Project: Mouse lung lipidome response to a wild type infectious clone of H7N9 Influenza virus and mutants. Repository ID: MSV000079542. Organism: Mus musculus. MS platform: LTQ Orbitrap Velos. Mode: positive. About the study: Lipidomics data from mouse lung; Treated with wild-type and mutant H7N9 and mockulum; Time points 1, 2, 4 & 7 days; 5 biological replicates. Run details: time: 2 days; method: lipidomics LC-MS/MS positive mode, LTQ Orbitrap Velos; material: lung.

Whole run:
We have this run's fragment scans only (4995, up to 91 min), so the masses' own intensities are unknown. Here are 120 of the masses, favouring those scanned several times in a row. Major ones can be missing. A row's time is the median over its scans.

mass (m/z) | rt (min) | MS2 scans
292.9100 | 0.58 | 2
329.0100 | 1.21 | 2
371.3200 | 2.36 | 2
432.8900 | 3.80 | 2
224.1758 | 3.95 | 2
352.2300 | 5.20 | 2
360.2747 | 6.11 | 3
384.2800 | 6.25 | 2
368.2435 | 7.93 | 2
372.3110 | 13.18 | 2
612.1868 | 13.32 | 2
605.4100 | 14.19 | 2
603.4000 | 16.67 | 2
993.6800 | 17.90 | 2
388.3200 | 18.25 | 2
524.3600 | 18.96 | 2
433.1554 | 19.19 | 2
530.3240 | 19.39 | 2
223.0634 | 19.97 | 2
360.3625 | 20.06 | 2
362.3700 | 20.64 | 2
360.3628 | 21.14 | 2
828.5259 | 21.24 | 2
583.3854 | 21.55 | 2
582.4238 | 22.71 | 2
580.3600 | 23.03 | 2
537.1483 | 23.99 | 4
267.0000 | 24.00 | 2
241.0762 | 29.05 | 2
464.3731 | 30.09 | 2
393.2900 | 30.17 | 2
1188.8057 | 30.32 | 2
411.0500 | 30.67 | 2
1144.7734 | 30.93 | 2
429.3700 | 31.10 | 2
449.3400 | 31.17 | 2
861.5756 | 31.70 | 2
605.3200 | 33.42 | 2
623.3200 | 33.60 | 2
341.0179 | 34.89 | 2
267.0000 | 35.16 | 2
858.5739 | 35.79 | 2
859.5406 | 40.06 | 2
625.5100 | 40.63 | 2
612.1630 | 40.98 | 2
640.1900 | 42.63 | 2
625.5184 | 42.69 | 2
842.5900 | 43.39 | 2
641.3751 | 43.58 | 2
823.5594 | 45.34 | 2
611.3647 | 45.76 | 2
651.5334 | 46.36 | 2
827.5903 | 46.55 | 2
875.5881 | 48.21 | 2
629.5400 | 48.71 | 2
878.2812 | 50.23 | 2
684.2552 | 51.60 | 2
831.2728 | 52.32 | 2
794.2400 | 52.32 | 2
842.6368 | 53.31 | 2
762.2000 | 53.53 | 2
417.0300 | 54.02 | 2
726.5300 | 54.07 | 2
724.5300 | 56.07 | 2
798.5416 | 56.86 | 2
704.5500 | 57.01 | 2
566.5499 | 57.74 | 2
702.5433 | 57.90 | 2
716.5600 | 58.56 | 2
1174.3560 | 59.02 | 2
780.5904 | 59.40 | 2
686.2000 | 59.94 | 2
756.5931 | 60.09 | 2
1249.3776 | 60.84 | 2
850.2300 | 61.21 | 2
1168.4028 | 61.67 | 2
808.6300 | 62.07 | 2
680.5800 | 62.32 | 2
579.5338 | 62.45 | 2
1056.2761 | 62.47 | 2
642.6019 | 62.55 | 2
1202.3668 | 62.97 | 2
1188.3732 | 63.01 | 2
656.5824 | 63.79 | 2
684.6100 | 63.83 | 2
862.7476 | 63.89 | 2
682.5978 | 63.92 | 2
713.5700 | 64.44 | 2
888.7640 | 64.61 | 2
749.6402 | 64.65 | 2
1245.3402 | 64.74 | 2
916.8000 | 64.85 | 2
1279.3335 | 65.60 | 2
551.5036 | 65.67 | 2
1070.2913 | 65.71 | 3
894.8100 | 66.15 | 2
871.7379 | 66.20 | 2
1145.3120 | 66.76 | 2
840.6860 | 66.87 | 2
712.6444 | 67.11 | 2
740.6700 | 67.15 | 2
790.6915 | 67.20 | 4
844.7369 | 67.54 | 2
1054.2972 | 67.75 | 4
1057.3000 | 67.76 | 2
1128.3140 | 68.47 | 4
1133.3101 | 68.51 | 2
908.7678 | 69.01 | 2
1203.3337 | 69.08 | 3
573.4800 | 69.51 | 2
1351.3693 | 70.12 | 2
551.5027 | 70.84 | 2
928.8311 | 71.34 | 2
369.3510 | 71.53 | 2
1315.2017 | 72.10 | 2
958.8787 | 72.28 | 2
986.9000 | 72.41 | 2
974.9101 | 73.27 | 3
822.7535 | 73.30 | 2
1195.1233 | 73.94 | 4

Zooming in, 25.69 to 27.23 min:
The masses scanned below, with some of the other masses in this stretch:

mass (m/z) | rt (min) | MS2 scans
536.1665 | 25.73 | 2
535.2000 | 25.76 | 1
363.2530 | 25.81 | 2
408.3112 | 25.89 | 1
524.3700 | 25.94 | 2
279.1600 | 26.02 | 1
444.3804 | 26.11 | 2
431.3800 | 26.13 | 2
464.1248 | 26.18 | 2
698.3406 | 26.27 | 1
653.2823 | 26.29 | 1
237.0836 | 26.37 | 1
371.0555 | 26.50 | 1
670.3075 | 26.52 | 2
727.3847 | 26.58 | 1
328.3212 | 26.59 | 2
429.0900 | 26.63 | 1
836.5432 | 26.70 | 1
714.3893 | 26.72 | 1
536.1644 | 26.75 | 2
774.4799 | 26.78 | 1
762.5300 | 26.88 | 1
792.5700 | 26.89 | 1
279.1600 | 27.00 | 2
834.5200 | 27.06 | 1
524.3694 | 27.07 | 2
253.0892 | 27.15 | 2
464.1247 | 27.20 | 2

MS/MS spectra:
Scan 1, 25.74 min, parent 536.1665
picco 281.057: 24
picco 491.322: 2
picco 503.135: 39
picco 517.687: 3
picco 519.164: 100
Likely siloxane background ion. A better scan would help confirm this. (p = 0.93)

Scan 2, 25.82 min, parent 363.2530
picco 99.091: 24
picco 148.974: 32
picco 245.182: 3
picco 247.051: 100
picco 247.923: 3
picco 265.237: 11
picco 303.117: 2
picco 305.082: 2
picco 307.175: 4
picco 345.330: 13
The ion is C22H35O4+. A better scan would help confirm this. Some main peaks are unassigned, so the spectrum may be mixed.

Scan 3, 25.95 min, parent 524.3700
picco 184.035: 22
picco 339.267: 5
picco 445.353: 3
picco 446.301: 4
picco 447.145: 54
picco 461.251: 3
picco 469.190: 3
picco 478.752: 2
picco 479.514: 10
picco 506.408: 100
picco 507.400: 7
The ion is C26H55NO7P+. A better scan would help confirm this. Some main peaks are unassigned, so the spectrum may be mixed.

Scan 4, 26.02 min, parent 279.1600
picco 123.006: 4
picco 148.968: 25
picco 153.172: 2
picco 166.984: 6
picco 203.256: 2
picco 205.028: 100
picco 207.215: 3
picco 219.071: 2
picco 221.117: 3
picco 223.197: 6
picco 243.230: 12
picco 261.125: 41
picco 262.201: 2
Tentative composition C16H23O4+. A better scan would help confirm this. Some main peaks are unassigned, so the spectrum may be mixed.

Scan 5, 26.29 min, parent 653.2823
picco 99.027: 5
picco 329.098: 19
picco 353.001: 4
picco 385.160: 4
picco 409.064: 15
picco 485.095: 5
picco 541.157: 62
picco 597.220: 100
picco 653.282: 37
Mass differences fit C4H8 to 597.220. Tentative formulas, best first: C36H42N2NaO8+ 0.17. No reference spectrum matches.

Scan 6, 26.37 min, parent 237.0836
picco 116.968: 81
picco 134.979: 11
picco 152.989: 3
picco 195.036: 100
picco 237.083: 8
Likely inorganic or metal-containing ion. (p = 0.93)

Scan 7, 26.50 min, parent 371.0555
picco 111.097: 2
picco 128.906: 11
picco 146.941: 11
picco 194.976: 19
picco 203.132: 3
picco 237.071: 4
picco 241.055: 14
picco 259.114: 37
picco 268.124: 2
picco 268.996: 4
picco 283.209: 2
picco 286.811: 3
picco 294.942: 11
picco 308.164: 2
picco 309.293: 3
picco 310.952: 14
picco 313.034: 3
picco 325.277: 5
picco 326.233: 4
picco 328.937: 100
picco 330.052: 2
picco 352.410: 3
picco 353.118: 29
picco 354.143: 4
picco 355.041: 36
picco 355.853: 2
Likely metal adduct ion. A better scan would help confirm this. (p = 0.61)

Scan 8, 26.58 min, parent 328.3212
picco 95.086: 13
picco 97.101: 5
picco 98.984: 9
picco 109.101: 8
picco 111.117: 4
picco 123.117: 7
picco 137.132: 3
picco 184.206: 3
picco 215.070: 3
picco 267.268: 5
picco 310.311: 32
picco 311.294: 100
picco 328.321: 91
[M+H]+ of C20H41NO2: NAE 18:0, CCCCCCCCCCCCCCCCCC(=O)NCCO, or an isomer much like it. (p = 0.97).
Possible structures for C20H41NO2 [M+H]+ (probability): NAE 18:0, CCCCCCCCCCCCCCCCCC(=O)NCCO (35%); none of these (65%)
Peaks: 95.086 C7H11+; 97.101 C7H13+; 109.101 C8H13+; 123.117 C9H15+; 267.268 C18H35O+; 310.311 C20H40NO+; 311.294 C20H39O2+; 328.321 C20H42NO2+ (precursor)

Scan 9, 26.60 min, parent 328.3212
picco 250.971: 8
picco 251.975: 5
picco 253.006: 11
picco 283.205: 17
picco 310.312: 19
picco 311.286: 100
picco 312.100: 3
Tentative composition C20H42NO2+. Some main peaks are unassigned, so the spectrum may be mixed.

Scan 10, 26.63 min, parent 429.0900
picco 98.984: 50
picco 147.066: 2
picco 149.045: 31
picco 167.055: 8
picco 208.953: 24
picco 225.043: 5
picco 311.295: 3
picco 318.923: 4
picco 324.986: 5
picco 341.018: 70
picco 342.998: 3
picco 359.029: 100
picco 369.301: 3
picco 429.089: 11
Likely siloxane background ion. (p = 0.95)

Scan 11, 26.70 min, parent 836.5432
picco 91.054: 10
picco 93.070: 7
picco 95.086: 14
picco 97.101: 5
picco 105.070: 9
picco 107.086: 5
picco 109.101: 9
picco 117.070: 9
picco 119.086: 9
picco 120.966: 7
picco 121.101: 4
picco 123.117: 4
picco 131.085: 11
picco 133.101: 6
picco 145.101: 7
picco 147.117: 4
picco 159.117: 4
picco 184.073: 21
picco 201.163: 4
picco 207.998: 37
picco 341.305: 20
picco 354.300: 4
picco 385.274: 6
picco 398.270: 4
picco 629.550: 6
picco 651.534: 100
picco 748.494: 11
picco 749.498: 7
PS 40:6, C46H78NO10P, [M+H]+; phosphatidylserine by its class-specific fragments. Only the total of carbons and double bonds is known.
Peaks: 91.054 C7H7+; 93.070 C7H9+; 95.086 C7H11+; 97.101 C7H13+; 105.070 C8H9+; 107.086 C8H11+; 109.101 C8H13+; 117.070 C9H9+; 119.086 C9H11+; 121.101 C9H13+; 123.117 C9H15+; 131.085 C10H11+; 133.101 C10H13+; 145.101 C11H13+; 159.117 C12H15+; 201.163 C15H21+; 341.305 C21H41O3+; 354.300 C21H40NO3+; 385.274 C25H37O3+; 398.270 C25H36NO3+; 629.550 C41H73O4+; 748.494 C42H71NO8P+

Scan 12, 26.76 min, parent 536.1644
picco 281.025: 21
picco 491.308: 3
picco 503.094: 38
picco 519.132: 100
Likely siloxane background ion. A better scan would help confirm this. (p = 0.93)

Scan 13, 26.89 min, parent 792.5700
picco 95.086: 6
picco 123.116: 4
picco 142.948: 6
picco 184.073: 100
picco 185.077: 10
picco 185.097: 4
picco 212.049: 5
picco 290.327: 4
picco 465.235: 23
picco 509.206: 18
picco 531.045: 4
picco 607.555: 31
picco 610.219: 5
Tentative composition C42H83NO10P+. A better scan would help confirm this. (p = 0.66).
Peaks: 95.086 C7H11+; 184.073 C5H15NO4P+

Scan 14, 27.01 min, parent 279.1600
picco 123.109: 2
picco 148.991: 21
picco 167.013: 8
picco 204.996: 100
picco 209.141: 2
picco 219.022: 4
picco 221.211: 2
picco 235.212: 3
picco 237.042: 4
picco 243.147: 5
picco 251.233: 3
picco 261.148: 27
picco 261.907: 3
The ion is C16H23O4+. A better scan would help confirm this. Some main peaks are unassigned, so the spectrum may be mixed.

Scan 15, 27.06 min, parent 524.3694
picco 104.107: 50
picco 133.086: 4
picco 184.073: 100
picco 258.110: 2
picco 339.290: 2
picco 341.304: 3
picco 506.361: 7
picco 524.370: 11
Fragments are those of a lysophosphatidylcholine. Mass fits LPC 18:0, C26H54NO7P, as [M+H]+.
Peaks: 104.107 C5H14NO+; 184.073 C5H15NO4P+; 506.361 C26H53NO6P+; 524.370 C26H55NO7P+ (precursor)

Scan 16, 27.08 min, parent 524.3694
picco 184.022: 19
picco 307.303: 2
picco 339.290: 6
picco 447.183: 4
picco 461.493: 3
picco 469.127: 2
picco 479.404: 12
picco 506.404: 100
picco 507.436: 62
Tentative composition C26H55NO7P+. A better scan would help confirm this. Some main peaks are unassigned, so the spectrum may be mixed.

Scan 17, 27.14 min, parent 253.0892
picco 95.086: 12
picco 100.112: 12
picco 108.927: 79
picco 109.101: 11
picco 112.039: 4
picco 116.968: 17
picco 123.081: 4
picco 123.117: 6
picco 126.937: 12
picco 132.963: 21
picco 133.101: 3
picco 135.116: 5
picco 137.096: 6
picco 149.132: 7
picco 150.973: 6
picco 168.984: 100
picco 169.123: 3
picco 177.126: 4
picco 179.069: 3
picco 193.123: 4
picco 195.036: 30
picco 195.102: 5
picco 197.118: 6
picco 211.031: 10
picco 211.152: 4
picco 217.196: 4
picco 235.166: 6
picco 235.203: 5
Small ions: 149.132 C11H17+, 135.116 C10H15+, 123.117 C9H15+, 109.101 C8H13+, 95.086 C7H11+. No confident formula. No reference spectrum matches.

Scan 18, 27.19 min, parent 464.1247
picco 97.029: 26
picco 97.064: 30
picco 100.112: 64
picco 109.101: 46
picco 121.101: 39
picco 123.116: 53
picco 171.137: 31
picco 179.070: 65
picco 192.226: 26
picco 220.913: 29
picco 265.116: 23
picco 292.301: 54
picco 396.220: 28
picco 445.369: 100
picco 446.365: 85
Small ions: 123.116 C9H15+, 121.101 C9H13+, 109.101 C8H13+, 100.112 C6H14N+, 97.029 C5H5O2+. No confident formula. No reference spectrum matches.

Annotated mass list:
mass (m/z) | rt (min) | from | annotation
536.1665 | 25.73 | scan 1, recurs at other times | probably a siloxane background ion (perhaps background, or a peak's tail)
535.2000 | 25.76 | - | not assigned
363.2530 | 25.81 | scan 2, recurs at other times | probably C22H35O4+ (the spectrum may be mixed) (perhaps background, or a peak's tail)
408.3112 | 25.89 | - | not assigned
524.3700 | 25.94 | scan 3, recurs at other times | probably C26H55NO7P+ (the spectrum may be mixed) (perhaps background, or a peak's tail)
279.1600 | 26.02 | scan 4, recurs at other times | tentatively C16H23O4+ (the spectrum may be mixed) (perhaps background, or a peak's tail)
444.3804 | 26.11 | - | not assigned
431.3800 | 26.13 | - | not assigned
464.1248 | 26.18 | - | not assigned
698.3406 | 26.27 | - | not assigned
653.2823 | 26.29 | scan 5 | not assigned
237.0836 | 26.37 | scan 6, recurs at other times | probably an inorganic or metal-containing ion (perhaps background, or a peak's tail)
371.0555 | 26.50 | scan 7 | probably a metal adduct ion
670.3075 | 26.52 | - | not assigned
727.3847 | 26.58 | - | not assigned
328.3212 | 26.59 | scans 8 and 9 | NAE 18:0 or an isomer, C20H41NO2 [M+H]+
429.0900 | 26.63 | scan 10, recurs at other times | probably a siloxane background ion (perhaps background, or a peak's tail)
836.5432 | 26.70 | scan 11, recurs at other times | PS 40:6, C46H78NO10P [M+H]+ (perhaps background, or a peak's tail)
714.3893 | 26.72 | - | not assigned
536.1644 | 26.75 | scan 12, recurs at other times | probably a siloxane background ion (perhaps background, or a peak's tail)
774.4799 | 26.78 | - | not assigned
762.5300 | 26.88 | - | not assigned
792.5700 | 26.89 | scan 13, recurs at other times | tentatively C42H83NO10P+ (perhaps background, or a peak's tail)
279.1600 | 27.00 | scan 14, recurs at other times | probably C16H23O4+ (the spectrum may be mixed) (perhaps background, or a peak's tail)
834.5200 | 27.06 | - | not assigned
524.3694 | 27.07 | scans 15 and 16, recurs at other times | LPC 18:0, C26H54NO7P [M+H]+ (perhaps background, or a peak's tail)
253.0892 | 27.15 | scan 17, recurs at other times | not assigned (perhaps background, or a peak's tail)
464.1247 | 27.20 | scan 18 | not assigned